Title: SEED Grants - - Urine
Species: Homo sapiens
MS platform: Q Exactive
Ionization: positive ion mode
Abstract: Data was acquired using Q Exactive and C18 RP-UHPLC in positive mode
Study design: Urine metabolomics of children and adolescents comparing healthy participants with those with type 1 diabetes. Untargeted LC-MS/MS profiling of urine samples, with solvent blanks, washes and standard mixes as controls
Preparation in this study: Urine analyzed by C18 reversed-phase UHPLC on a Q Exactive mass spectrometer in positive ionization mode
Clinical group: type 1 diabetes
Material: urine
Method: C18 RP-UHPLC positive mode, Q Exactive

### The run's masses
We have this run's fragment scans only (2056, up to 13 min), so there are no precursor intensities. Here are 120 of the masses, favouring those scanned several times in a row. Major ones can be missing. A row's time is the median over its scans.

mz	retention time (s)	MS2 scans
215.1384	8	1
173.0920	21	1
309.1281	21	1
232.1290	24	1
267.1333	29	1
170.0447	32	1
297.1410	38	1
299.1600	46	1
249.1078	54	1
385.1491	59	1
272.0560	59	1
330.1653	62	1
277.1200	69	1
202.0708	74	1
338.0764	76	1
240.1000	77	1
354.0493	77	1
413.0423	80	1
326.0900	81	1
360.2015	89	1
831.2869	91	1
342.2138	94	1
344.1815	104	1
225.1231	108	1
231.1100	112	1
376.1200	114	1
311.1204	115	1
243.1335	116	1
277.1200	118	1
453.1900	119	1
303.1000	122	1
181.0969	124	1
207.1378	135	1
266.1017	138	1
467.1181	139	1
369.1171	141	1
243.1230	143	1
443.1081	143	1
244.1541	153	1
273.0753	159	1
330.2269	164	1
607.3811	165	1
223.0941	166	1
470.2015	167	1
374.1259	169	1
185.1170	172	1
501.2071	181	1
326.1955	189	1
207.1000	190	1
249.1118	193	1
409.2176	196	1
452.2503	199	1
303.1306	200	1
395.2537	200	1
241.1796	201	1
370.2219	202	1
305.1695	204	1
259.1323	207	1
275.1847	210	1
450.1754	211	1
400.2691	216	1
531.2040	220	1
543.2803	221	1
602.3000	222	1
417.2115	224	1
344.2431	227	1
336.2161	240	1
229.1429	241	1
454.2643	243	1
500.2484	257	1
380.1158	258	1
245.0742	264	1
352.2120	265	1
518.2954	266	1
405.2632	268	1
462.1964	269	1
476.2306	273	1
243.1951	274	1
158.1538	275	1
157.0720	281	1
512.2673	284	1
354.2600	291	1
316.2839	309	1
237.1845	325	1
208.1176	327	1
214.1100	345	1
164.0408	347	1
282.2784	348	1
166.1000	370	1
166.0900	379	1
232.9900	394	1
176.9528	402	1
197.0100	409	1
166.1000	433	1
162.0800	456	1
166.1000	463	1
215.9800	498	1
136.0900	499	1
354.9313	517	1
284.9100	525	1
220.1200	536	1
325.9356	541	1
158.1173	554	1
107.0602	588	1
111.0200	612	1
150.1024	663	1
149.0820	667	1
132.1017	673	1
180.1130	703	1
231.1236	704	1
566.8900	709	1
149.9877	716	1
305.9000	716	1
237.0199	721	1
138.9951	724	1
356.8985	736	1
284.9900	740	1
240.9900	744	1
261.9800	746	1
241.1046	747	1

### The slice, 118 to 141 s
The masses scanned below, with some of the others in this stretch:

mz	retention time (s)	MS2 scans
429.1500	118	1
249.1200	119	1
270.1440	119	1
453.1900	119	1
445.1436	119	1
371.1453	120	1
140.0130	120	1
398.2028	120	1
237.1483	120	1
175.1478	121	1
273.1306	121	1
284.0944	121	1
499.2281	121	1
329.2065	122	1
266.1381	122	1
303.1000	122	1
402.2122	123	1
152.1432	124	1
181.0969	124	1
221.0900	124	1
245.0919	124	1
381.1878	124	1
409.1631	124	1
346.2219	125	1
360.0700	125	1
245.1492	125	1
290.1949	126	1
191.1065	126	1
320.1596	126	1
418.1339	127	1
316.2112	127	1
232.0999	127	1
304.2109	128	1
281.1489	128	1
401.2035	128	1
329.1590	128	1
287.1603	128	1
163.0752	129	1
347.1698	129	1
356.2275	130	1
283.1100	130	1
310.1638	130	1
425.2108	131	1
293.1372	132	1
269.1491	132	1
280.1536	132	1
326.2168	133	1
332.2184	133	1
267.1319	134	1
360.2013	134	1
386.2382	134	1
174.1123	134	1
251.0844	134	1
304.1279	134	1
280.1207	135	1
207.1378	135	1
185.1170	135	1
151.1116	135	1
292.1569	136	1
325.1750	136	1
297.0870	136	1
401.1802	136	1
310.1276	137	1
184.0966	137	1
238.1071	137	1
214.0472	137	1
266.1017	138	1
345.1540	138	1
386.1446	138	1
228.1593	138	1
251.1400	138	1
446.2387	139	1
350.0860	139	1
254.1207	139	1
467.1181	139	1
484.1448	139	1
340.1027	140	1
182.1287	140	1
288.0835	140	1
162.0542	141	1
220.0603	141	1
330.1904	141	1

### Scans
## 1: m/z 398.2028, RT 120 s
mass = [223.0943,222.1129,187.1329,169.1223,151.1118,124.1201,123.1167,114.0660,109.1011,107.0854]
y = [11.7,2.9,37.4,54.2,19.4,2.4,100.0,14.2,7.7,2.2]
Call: Candidate ion formulas, none certain: C17H28N5O6+, score 0.31. By mass alone: 169.1223 C10H17O2+, 151.1118 C10H15O+, 123.1167 C9H15+, 114.0660 C4H8N3O+, 109.1011 C8H13+.

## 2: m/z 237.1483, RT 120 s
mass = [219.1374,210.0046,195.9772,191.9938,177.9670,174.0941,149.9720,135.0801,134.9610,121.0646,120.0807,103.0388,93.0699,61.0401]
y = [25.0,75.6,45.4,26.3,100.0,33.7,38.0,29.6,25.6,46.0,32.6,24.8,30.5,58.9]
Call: Losses from the precursor: H2O to 219.1374. By mass alone: 121.0646 C8H9O+, 103.0388 C4H7O3+, 93.0699 C7H9+.

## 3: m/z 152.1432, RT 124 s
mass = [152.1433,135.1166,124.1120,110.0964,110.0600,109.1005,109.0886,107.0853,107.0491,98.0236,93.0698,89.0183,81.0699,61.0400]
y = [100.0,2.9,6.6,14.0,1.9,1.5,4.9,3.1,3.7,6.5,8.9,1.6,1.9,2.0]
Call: Ion C10H18N+, likely [M+H]+ of C10H17N; structure open.
Peaks: m/z 152.1433 precursor | m/z 135.1166 C10H15+ (loss of NH3) | m/z 124.1120 C8H14N+ (loss of C2H4) | m/z 110.0964 C7H12N+ (loss of C3H6) | m/z 109.1005 C8H13+ (loss of C2H5N) | m/z 107.0853 C8H11+ (loss of C2H7N) | m/z 93.0698 C7H9+ (loss of C3H9N) | m/z 81.0699 C6H9+ (loss of C4H9N)

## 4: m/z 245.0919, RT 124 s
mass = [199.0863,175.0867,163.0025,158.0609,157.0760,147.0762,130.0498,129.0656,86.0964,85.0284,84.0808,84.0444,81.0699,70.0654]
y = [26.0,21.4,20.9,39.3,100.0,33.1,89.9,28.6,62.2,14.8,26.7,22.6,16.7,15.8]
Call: Composition C13H13N2O3+; not identified further.
Peaks: m/z 199.0863 C12H11N2O+ (loss of CH2O2) | m/z 175.0867 C10H11N2O+ (loss of C3H2O2) | m/z 158.0609 C10H8NO+ (loss of C3H5NO2) | m/z 157.0760 C10H9N2+ (loss of C3H4O3) | m/z 130.0498 C5H8NO3+ | m/z 129.0656 C5H9N2O2+ | m/z 85.0284 C4H5O2+ | m/z 84.0444 C4H6NO+ | m/z 81.0699 C6H9+ | m/z 70.0654 C4H8N+

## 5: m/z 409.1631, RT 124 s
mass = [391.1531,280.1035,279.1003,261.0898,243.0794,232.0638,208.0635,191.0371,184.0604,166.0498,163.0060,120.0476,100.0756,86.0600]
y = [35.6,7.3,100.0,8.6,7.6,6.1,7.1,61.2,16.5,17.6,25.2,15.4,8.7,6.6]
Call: Ion C16H29N2O8S+, likely [M+H]+ of C16H28N2O8S; structure open.
Peaks: m/z 391.1531 C16H27N2O7S+ (loss of H2O) | m/z 279.1003 C10H19N2O5S+ | m/z 261.0898 C10H17N2O4S+ | m/z 243.0794 C10H15N2O3S+ | m/z 232.0638 C9H14NO4S+ | m/z 208.0635 C7H14NO4S+ | m/z 191.0371 C7H11O4S+ | m/z 184.0604 C8H10NO4+ | m/z 166.0498 C8H8NO3+ | m/z 163.0060 C5H7O4S+ | m/z 120.0476 C4H10NOS+ | m/z 100.0756 C5H10NO+ | m/z 86.0600 C4H8NO+

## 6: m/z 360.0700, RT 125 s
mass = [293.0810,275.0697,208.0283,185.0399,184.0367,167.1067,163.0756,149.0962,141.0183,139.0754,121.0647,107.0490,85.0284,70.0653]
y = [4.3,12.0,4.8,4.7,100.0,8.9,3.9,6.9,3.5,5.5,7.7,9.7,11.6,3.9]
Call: By mass alone: 149.0962 C10H13O+, 121.0647 C8H9O+, 107.0490 C7H7O+, 85.0284 C4H5O2+.

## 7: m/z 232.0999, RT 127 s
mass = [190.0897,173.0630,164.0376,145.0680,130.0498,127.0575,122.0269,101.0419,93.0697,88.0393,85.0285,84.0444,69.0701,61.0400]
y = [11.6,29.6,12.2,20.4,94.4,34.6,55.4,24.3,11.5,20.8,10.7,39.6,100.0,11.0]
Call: Ion C10H18NO3S+, likely [M+H]+ of C10H17NO3S; structure open. Class: Carboxylic acids and derivatives.
Peaks: m/z 190.0897 C8H16NO2S+ (loss of C2H2O) | m/z 173.0630 C8H13O2S+ (loss of C2H5NO) | m/z 164.0376 C5H10NO3S+ (loss of C5H8) | m/z 145.0680 C7H13OS+ (loss of C3H5NO2) | m/z 130.0498 C5H8NO3+ | m/z 127.0575 C7H11S+ | m/z 122.0269 C3H8NO2S+ | m/z 101.0419 C5H9S+ | m/z 93.0697 C7H9+ | m/z 88.0393 C3H6NO2+ | m/z 85.0285 C4H5O2+ | m/z 84.0444 C4H6NO+ | m/z 69.0701 C5H9+

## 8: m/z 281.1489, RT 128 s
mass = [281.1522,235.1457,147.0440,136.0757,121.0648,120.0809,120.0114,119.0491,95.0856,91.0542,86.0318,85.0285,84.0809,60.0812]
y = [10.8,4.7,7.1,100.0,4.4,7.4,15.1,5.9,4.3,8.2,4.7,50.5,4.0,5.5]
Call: Likely Tyrosyl-Valine, CC(C)C(NC(=O)C(N)Cc1ccc(O)cc1)C(=O)O or a close isomer (C14H20N2O4, [M+H]+). Class: Carboxylic acids and derivatives.
Structure candidates for C14H20N2O4 [M+H]+, most likely first: Tyrosyl-Valine, CC(C)C(NC(=O)C(N)Cc1ccc(O)cc1)C(=O)O, p=0.15 | not listed, p=0.85
Peaks: m/z 281.1522 precursor | m/z 147.0440 C9H7O2+ | m/z 136.0757 C8H10NO+ | m/z 121.0648 C8H9O+ | m/z 120.0809 C8H10N+ | m/z 119.0491 C8H7O+ | m/z 95.0856 C7H11+ | m/z 91.0542 C7H7+ | m/z 85.0285 C4H5O2+ | m/z 84.0809 C5H10N+ | m/z 60.0812 C3H10N+

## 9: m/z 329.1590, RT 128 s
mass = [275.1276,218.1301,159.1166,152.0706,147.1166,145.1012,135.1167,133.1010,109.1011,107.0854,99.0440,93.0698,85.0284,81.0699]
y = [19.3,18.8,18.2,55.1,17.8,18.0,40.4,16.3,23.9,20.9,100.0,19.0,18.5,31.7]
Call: Ion C16H25O7+, likely [M+H]+ of C16H24O7; structure open.
Peaks: m/z 275.1276 C16H19O4+ (loss of 3 H2O) | m/z 218.1301 C14H18O2+• | m/z 159.1166 C12H15+ | m/z 147.1166 C11H15+ | m/z 145.1012 C11H13+ | m/z 135.1167 C10H15+ | m/z 133.1010 C10H13+ | m/z 109.1011 C8H13+ | m/z 107.0854 C8H11+ | m/z 99.0440 C5H7O2+ | m/z 93.0698 C7H9+ | m/z 85.0284 C4H5O2+ | m/z 81.0699 C6H9+

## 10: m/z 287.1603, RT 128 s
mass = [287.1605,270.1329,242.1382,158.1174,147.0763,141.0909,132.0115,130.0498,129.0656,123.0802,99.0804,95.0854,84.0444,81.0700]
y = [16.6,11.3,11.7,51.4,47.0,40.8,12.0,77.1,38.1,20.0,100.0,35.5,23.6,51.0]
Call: Ion C13H23N2O5+, likely [M+H]+ of C13H22N2O5; structure open. Class: Carboxylic acids and derivatives.
Peaks: m/z 287.1605 precursor | m/z 270.1329 C13H20NO5+ (loss of NH3) | m/z 242.1382 C12H20NO4+ (loss of CH3NO) | m/z 158.1174 C8H16NO2+ | m/z 147.0763 C5H11N2O3+ | m/z 141.0909 C8H13O2+ | m/z 130.0498 C5H8NO3+ | m/z 129.0656 C5H9N2O2+ | m/z 123.0802 C8H11O+ | m/z 99.0804 C6H11O+ | m/z 95.0854 C7H11+ | m/z 84.0444 C4H6NO+ | m/z 81.0700 C6H9+

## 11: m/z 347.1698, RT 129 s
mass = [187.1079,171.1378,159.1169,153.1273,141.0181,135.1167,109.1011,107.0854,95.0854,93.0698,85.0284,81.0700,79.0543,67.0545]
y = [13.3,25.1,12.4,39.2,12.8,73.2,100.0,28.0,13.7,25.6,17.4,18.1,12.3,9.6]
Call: Composition C16H27O8+; not identified further.
Peaks: m/z 171.1378 C10H19O2+ | m/z 159.1169 C12H15+ | m/z 153.1273 C10H17O+ | m/z 141.0181 C6H5O4+ | m/z 135.1167 C10H15+ | m/z 109.1011 C8H13+ | m/z 107.0854 C8H11+ | m/z 95.0854 C7H11+ | m/z 93.0698 C7H9+ | m/z 85.0284 C4H5O2+ | m/z 81.0700 C6H9+ | m/z 79.0543 C6H7+ | m/z 67.0545 C5H7+

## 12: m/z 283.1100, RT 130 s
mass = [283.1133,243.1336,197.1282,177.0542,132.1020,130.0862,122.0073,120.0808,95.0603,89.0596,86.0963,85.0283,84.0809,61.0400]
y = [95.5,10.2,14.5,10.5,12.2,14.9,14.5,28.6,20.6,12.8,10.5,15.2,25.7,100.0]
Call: Candidate ion formulas, none certain: C13H19N2O3S+, score 0.14. By mass alone: 132.1020 C6H14NO2+, 130.0862 C6H12NO2+, 120.0808 C8H10N+, 95.0603 C5H7N2+, 89.0596 C4H9O2+, 86.0963 C5H12N+, 85.0283 C4H5O2+, 84.0809 C5H10N+. Commonly read as 120.0808 (phenylalanine immonium), 84.0809 (lysine or pipecolate immonium), though other structures fit.

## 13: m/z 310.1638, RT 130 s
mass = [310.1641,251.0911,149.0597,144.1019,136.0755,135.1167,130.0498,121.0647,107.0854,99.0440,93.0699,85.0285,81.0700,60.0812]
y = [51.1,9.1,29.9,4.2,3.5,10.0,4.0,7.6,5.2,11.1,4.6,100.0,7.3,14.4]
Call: Composition C16H24NO5+; not identified further.
Peaks: m/z 310.1641 precursor | m/z 251.0911 C13H15O5+ (loss of C3H9N) | m/z 149.0597 C9H9O2+ | m/z 144.1019 C7H14NO2+ | m/z 135.1167 C10H15+ | m/z 130.0498 C5H8NO3+ | m/z 121.0647 C8H9O+ | m/z 107.0854 C8H11+ | m/z 99.0440 C5H7O2+ | m/z 93.0699 C7H9+ | m/z 85.0285 C4H5O2+ | m/z 81.0700 C6H9+ | m/z 60.0812 C3H10N+

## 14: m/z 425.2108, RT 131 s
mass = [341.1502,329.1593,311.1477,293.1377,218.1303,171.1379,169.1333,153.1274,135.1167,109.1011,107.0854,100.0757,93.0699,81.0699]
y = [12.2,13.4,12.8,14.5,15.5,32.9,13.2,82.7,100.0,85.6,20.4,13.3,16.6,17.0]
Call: Candidate ion formulas, none certain: C17H33N2O10+, score 0.09. By mass alone: 171.1379 C10H19O2+, 169.1333 C9H17N2O+, 153.1274 C10H17O+, 135.1167 C10H15+, 109.1011 C8H13+, 107.0854 C8H11+, 100.0757 C5H10NO+, 93.0699 C7H9+, 81.0699 C6H9+.

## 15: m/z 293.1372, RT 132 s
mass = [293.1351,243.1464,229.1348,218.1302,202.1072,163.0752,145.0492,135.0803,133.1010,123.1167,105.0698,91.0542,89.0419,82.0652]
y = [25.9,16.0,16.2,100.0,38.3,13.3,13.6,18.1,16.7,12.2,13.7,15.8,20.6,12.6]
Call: By mass alone: 135.0803 C9H11O+, 133.1010 C10H13+, 123.1167 C9H15+, 105.0698 C8H9+, 91.0542 C7H7+, 82.0652 C5H8N+. Commonly read as 91.0542 (benzyl or tropylium), though other structures fit.

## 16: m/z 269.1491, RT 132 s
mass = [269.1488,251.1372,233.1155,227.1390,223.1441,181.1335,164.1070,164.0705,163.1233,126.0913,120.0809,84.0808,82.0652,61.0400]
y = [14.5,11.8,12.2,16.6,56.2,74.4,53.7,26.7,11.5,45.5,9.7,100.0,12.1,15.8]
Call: Ion C13H21N2O4+, likely [M+H]+ of C13H20N2O4; structure open. Class: Carboxylic acids and derivatives.
Structure candidates for C13H20N2O4 [M+H]+, most likely first: C#CCCC(=O)NCCCCC(NC(C)=O)C(=O)O (in silico), p=0.15 | CC(=O)NC(CCCCNCc1ccco1)C(=O)O, p=0.04 | not listed, p=0.81
Peaks: m/z 269.1488 precursor | m/z 227.1390 C11H19N2O3+ (loss of C2H2O) | m/z 223.1441 C12H19N2O2+ (loss of CH2O2) | m/z 181.1335 C10H17N2O+ (loss of C3H4O3) | m/z 164.1070 C10H14NO+ | m/z 164.0705 C9H10NO2+ | m/z 163.1233 C10H15N2+ | m/z 126.0913 C7H12NO+ | m/z 120.0809 C8H10N+ | m/z 84.0808 C5H10N+ | m/z 82.0652 C5H8N+

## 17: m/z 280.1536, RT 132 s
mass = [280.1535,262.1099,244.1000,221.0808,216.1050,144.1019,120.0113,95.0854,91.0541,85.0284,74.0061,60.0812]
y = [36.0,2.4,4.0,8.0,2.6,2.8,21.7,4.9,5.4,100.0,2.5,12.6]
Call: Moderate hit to Phenylacetyl-carnitine, C(=O)(Cc1ccccc1)OC(CC(=O)O)C[N+](C)(C)C; C15H22NO4 as [M]+. The formula is firmer than the structure.
Peaks: m/z 280.1535 precursor | m/z 221.0808 C12H13O4+ (loss of C3H9N) | m/z 144.1019 C7H14NO2+ | m/z 91.0541 C7H7+ | m/z 85.0284 C4H5O2+ | m/z 60.0812 C3H10N+

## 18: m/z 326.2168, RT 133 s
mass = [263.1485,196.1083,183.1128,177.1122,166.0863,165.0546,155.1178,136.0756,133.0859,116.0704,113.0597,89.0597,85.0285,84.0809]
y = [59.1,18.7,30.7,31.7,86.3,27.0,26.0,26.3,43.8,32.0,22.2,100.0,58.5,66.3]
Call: Composition C14H32NO7+; not identified further. This ion alone may not settle the call.
Peaks: m/z 263.1485 C12H23O6+ | m/z 177.1122 C8H17O4+ | m/z 166.0863 C9H12NO2+ | m/z 165.0546 C9H9O3+ | m/z 136.0756 C8H10NO+ | m/z 133.0859 C6H13O3+ | m/z 116.0704 C5H10NO2+ | m/z 113.0597 C6H9O2+ | m/z 89.0597 C4H9O2+ | m/z 85.0285 C4H5O2+ | m/z 84.0809 C5H10N+

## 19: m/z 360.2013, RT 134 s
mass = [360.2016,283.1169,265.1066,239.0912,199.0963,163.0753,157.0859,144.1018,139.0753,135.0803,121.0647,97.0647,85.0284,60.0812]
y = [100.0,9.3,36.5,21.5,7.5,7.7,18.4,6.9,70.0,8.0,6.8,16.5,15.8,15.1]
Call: Ion C17H30NO7+, likely [M+H]+ of C17H29NO7; structure open.
Peaks: m/z 360.2016 precursor | m/z 283.1169 C14H19O6+ | m/z 265.1066 C14H17O5+ | m/z 199.0963 C10H15O4+ | m/z 163.0753 C10H11O2+ | m/z 157.0859 C8H13O3+ | m/z 144.1018 C7H14NO2+ | m/z 139.0753 C8H11O2+ | m/z 135.0803 C9H11O+ | m/z 121.0647 C8H9O+ | m/z 97.0647 C6H9O+ | m/z 85.0284 C4H5O2+ | m/z 60.0812 C3H10N+

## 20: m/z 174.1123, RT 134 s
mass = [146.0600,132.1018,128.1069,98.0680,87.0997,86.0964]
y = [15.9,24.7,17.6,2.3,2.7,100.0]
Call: [M+H]+, C8H15NO3, CC(=O)NC(CC(C)C)C(=O)O, N-acetyl-l-leucine [level 2] Regioisomers cannot be ruled out by MS2.
Peaks: m/z 132.1018 C6H14NO2+ (loss of C2H2O) | m/z 128.1069 C7H14NO+ (loss of CH2O2) | m/z 86.0964 C5H12N+ (loss of C3H4O3)

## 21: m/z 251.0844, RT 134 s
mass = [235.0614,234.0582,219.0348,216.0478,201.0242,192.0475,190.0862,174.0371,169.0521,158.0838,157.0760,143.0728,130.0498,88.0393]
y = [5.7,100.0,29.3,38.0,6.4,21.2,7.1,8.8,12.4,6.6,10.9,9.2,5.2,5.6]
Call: Ion C12H15N2O2S+, likely [M+H]+ of C12H14N2O2S; structure open.
Structure candidates for C12H14N2O2S [M+H]+, most likely first: CSc1[nH]c2ccccc2c1CC(N)C(=O)O (in silico), p=0.18 | not listed, p=0.82
Peaks: m/z 234.0582 C12H12NO2S+ (loss of NH3) | m/z 219.0348 C11H9NO2S+• | m/z 216.0478 C12H10NOS+ (loss of H2O + NH3) | m/z 192.0475 C10H10NOS+ (loss of C2H5NO) | m/z 190.0862 C11H12NO2+ (loss of CH3NS) | m/z 174.0371 C10H8NS+ (loss of C2H7NO2) | m/z 169.0521 C11H7NO+• | m/z 157.0760 C10H9N2+ (loss of C2H6O2S) | m/z 88.0393 C3H6NO2+

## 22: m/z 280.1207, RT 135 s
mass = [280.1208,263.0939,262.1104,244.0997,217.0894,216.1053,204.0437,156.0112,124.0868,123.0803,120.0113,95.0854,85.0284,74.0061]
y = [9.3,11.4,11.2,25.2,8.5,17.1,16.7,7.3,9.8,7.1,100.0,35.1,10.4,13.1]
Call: Ion C11H22NO5S+, likely [M+H]+ of C11H21NO5S; structure open.
Structure candidates for C11H21NO5S [M+H]+, most likely first: CCCCCC(O)C(SCC(N)C(=O)O)C(=O)O (in silico), p=0.15 | not listed, p=0.85
Peaks: m/z 280.1208 precursor | m/z 263.0939 C11H19O5S+ (loss of NH3) | m/z 262.1104 C11H20NO4S+ (loss of H2O) | m/z 244.0997 C11H18NO3S+ (loss of 2 H2O) | m/z 217.0894 C10H17O3S+ (loss of CH5NO2) | m/z 216.1053 C10H18NO2S+ (loss of CH2O2 + H2O) | m/z 123.0803 C8H11O+ | m/z 120.0113 C3H6NO2S+ | m/z 95.0854 C7H11+ | m/z 85.0284 C4H5O2+ | m/z 74.0061 C2H4NS+

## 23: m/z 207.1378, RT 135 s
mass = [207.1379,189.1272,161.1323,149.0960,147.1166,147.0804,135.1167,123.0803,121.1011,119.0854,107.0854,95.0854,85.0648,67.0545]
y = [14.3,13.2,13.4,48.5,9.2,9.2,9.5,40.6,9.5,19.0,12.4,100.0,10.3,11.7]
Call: Composition C13H19O2+; not identified further.
Peaks: m/z 207.1379 precursor | m/z 189.1272 C13H17O+ (loss of H2O) | m/z 161.1323 C12H17+ (loss of CH2O2) | m/z 149.0960 C10H13O+ (loss of C3H6O) | m/z 147.1166 C11H15+ (loss of C2H4O2) | m/z 147.0804 C10H11O+ (loss of C3H8O) | m/z 135.1167 C10H15+ (loss of C3H4O2) | m/z 123.0803 C8H11O+ (loss of C5H8O) | m/z 121.1011 C9H13+ (loss of C4H6O2) | m/z 119.0854 C9H11+ (loss of C4H8O2) | m/z 107.0854 C8H11+ | m/z 95.0854 C7H11+ | m/z 85.0648 C5H9O+ | m/z 67.0545 C5H7+

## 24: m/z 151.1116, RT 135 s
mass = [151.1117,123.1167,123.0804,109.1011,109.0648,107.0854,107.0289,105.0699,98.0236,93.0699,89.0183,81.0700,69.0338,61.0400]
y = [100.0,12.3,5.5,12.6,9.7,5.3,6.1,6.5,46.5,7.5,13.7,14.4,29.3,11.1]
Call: Composition C10H15O+; not identified further. Possibly formed in the source.
Peaks: m/z 151.1117 precursor | m/z 123.1167 C9H15+ (loss of CO) | m/z 123.0804 C8H11O+ (loss of C2H4) | m/z 109.1011 C8H13+ (loss of C2H2O) | m/z 109.0648 C7H9O+ (loss of C3H6) | m/z 107.0854 C8H11+ (loss of C2H4O) | m/z 105.0699 C8H9+ (loss of C2H6O) | m/z 93.0699 C7H9+ (loss of C3H6O) | m/z 81.0700 C6H9+ (loss of C4H6O) | m/z 69.0338 C4H5O+ (loss of C6H10)

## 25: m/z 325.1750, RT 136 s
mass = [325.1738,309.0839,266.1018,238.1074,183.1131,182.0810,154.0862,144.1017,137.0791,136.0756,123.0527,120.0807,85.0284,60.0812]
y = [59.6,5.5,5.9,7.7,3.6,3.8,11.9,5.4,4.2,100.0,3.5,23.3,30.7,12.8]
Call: Ion formula probably C16H25N2O5+. This spectrum alone may not be enough to confirm it.
Peaks: m/z 325.1738 precursor | m/z 266.1018 C13H16NO5+ (loss of C3H9N) | m/z 238.1074 C12H16NO4+ (loss of C4H9NO) | m/z 154.0862 C8H12NO2+ | m/z 144.1017 C7H14NO2+ | m/z 136.0756 C8H10NO+ | m/z 120.0807 C8H10N+ | m/z 85.0284 C4H5O2+ | m/z 60.0812 C3H10N+

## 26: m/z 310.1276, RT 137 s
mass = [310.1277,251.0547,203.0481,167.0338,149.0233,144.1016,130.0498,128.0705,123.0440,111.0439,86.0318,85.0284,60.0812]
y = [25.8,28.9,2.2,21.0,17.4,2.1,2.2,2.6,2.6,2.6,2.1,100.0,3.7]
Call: Composition C15H20NO6+; not identified further.
Peaks: m/z 310.1277 precursor | m/z 251.0547 C12H11O6+ (loss of C3H9N) | m/z 167.0338 C8H7O4+ | m/z 149.0233 C8H5O3+ | m/z 85.0284 C4H5O2+

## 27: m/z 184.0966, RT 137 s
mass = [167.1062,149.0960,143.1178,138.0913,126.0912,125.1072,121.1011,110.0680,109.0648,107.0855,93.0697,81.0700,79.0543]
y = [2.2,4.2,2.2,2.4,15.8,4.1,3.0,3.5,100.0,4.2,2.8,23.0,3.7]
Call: Ion C9H14NO3+, likely [M+H]+ of C9H13NO3; structure open. Class: Carboxylic acids and derivatives.
Peaks: m/z 126.0912 C7H12NO+ (loss of C2H2O2) | m/z 109.0648 C7H9O+ (loss of C2H5NO2) | m/z 107.0855 C8H11+ (loss of CH3NO3) | m/z 81.0700 C6H9+

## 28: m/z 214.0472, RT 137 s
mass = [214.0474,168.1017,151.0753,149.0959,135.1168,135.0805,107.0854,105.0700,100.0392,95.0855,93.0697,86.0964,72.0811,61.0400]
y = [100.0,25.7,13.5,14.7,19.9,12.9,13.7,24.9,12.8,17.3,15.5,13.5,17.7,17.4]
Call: Composition C10H9NNaO3+; not identified further. This ion alone may not settle the call.

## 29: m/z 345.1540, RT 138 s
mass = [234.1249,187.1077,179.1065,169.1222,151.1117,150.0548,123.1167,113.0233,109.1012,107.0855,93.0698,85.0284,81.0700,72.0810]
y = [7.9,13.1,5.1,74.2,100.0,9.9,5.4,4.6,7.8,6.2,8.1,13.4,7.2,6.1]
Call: Ion C16H25O8+, likely [M+H]+ of C16H24O8; structure open.
Peaks: m/z 179.1065 C11H15O2+ | m/z 169.1222 C10H17O2+ | m/z 151.1117 C10H15O+ | m/z 123.1167 C9H15+ | m/z 113.0233 C5H5O3+ | m/z 109.1012 C8H13+ | m/z 107.0855 C8H11+ | m/z 93.0698 C7H9+ | m/z 85.0284 C4H5O2+ | m/z 81.0700 C6H9+

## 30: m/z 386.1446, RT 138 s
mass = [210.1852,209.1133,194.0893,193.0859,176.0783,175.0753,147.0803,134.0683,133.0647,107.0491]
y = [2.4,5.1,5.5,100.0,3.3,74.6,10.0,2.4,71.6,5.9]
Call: Ion C17H24NO9+, likely [M+NH4]+ of C17H20O9; structure open.
Peaks: m/z 193.0859 C11H13O3+ | m/z 175.0753 C11H11O2+ | m/z 147.0803 C10H11O+ | m/z 133.0647 C9H9O+ | m/z 107.0491 C7H7O+

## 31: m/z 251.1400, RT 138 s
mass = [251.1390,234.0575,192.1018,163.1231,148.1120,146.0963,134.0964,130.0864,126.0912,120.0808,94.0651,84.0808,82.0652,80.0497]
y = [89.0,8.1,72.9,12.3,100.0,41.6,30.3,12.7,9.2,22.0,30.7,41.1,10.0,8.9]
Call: Composition C13H19N2O3+; not identified further.
Peaks: m/z 251.1390 precursor | m/z 192.1018 C11H14NO2+ (loss of C2H5NO) | m/z 163.1231 C10H15N2+ (loss of C3H4O3) | m/z 148.1120 C10H14N+ | m/z 146.0963 C10H12N+ | m/z 134.0964 C9H12N+ | m/z 130.0864 C6H12NO2+ | m/z 126.0912 C7H12NO+ | m/z 120.0808 C8H10N+ | m/z 94.0651 C6H8N+ | m/z 84.0808 C5H10N+ | m/z 82.0652 C5H8N+ | m/z 80.0497 C5H6N+

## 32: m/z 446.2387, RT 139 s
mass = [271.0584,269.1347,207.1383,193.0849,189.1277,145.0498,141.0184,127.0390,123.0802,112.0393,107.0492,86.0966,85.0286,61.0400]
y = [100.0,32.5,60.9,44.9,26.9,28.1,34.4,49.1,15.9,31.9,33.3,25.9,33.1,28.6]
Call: By mass alone: 141.0184 C6H5O4+, 127.0390 C6H7O3+, 123.0802 C8H11O+, 112.0393 C5H6NO2+, 107.0492 C7H7O+, 86.0966 C5H12N+, 85.0286 C4H5O2+. Commonly read as 86.0966 (leucine or isoleucine immonium), though other structures fit.

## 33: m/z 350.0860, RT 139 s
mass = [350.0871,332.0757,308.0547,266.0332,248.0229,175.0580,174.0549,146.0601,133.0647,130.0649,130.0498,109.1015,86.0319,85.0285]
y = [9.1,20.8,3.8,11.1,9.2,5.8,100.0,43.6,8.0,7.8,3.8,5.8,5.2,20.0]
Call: Ion C16H16NO8+, likely [M+H]+ of C16H15NO8; structure open.
Peaks: m/z 350.0871 precursor | m/z 332.0757 C16H14NO7+ (loss of H2O) | m/z 174.0549 C10H8NO2+ | m/z 146.0601 C9H8NO+ | m/z 133.0647 C9H9O+ | m/z 130.0649 C9H8N+ | m/z 85.0285 C4H5O2+

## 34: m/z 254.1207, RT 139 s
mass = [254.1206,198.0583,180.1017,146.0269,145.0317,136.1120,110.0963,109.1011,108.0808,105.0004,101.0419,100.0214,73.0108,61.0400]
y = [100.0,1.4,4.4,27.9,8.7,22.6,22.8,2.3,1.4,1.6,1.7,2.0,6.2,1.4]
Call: Composition C13H20NO2S+; not identified further. Class: Carboxylic acids and derivatives.
Peaks: m/z 254.1206 precursor | m/z 198.0583 C9H12NO2S+ (loss of C4H8) | m/z 180.1017 C10H14NO2+ (loss of C3H6S) | m/z 146.0269 C5H8NO2S+ | m/z 145.0317 C6H9O2S+ | m/z 136.1120 C9H14N+ | m/z 110.0963 C7H12N+ | m/z 109.1011 C8H13+ | m/z 108.0808 C7H10N+ | m/z 105.0004 C3H5O2S+ | m/z 101.0419 C5H9S+ | m/z 100.0214 C4H6NS+ | m/z 73.0108 C3H5S+

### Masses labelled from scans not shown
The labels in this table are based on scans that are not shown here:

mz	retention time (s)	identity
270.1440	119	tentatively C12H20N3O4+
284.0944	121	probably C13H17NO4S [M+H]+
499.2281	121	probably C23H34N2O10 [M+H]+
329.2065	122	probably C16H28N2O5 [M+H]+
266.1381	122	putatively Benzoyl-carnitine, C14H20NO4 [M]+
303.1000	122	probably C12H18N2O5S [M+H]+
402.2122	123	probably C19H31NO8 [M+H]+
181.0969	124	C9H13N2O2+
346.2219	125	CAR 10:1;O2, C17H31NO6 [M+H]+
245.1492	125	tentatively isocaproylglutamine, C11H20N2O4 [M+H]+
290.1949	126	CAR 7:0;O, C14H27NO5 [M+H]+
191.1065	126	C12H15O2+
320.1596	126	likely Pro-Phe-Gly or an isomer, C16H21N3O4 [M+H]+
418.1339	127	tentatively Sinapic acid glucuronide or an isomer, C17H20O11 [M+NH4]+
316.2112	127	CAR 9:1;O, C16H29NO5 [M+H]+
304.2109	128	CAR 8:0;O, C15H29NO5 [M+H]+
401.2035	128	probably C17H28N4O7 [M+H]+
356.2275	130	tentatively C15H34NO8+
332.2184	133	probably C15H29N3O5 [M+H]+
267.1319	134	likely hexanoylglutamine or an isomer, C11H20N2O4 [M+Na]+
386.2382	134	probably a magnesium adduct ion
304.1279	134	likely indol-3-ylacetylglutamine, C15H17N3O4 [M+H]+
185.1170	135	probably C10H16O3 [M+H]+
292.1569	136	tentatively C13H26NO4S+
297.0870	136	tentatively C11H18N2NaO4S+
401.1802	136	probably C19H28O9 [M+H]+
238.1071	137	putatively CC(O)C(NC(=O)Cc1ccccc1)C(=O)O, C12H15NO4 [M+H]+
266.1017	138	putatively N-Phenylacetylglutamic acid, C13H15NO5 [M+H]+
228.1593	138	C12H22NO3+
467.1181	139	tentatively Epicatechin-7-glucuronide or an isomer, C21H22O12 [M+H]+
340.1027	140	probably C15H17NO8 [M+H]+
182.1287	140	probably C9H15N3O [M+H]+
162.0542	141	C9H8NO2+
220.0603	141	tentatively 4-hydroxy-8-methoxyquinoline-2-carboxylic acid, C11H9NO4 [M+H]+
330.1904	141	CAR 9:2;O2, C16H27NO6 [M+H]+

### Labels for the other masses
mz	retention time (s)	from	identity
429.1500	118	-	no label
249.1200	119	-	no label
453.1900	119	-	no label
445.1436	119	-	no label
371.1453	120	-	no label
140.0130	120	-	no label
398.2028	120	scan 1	no label
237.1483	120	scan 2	no label
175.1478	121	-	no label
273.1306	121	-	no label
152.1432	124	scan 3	probably C10H17N [M+H]+
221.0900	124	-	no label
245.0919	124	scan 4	C13H13N2O3+
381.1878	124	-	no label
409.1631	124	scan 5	probably C16H28N2O8S [M+H]+
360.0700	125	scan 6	no label
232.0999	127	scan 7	probably C10H17NO3S [M+H]+
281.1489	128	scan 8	likely Tyrosyl-Valine or an isomer, C14H20N2O4 [M+H]+
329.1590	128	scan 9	probably C16H24O7 [M+H]+
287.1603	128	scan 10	probably C13H22N2O5 [M+H]+
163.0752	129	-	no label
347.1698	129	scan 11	C16H27O8+
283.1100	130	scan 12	no label
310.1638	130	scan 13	C16H24NO5+
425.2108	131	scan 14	no label
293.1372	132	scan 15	no label
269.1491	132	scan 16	probably C13H20N2O4 [M+H]+
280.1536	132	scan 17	tentatively Phenylacetyl-carnitine or an isomer, C15H22NO4 [M]+
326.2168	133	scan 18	probably C14H32NO7+
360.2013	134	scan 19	probably C17H29NO7 [M+H]+
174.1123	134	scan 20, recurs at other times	putatively N-acetyl-l-leucine or an isomer, C8H15NO3 [M+H]+ (perhaps background, or a peak's tail)
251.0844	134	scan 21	probably C12H14N2O2S [M+H]+
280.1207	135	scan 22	probably C11H21NO5S [M+H]+
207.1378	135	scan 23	C13H19O2+
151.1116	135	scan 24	C10H15O+
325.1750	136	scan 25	tentatively C16H25N2O5+
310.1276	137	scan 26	C15H20NO6+
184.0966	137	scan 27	probably C9H13NO3 [M+H]+
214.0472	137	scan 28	probably C10H9NNaO3+
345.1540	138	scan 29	probably C16H24O8 [M+H]+
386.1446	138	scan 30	probably C17H20O9 [M+NH4]+
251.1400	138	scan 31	C13H19N2O3+
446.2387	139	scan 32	no label
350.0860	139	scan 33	probably C16H15NO8 [M+H]+
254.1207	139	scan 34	C13H20NO2S+
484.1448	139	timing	probably [M+NH4]+ of the molecule that gives 467.1181 (tentatively Epicatechin-7-glucuronide or an isomer)
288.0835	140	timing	probably [M+Na]+ of the molecule that gives 266.1017 (putatively N-Phenylacetylglutamic acid)

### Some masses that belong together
- At 138 s, 2 masses probably come from one molecule, putatively N-Phenylacetylglutamic acid (C13H15NO5): 266.1017 [M+H]+ and 288.0835 [M+Na]+.
- At 139 s, 2 masses probably come from one molecule, tentatively Epicatechin-7-glucuronide or an isomer (C21H22O12): 467.1181 [M+H]+ and 484.1448 [M+NH4]+.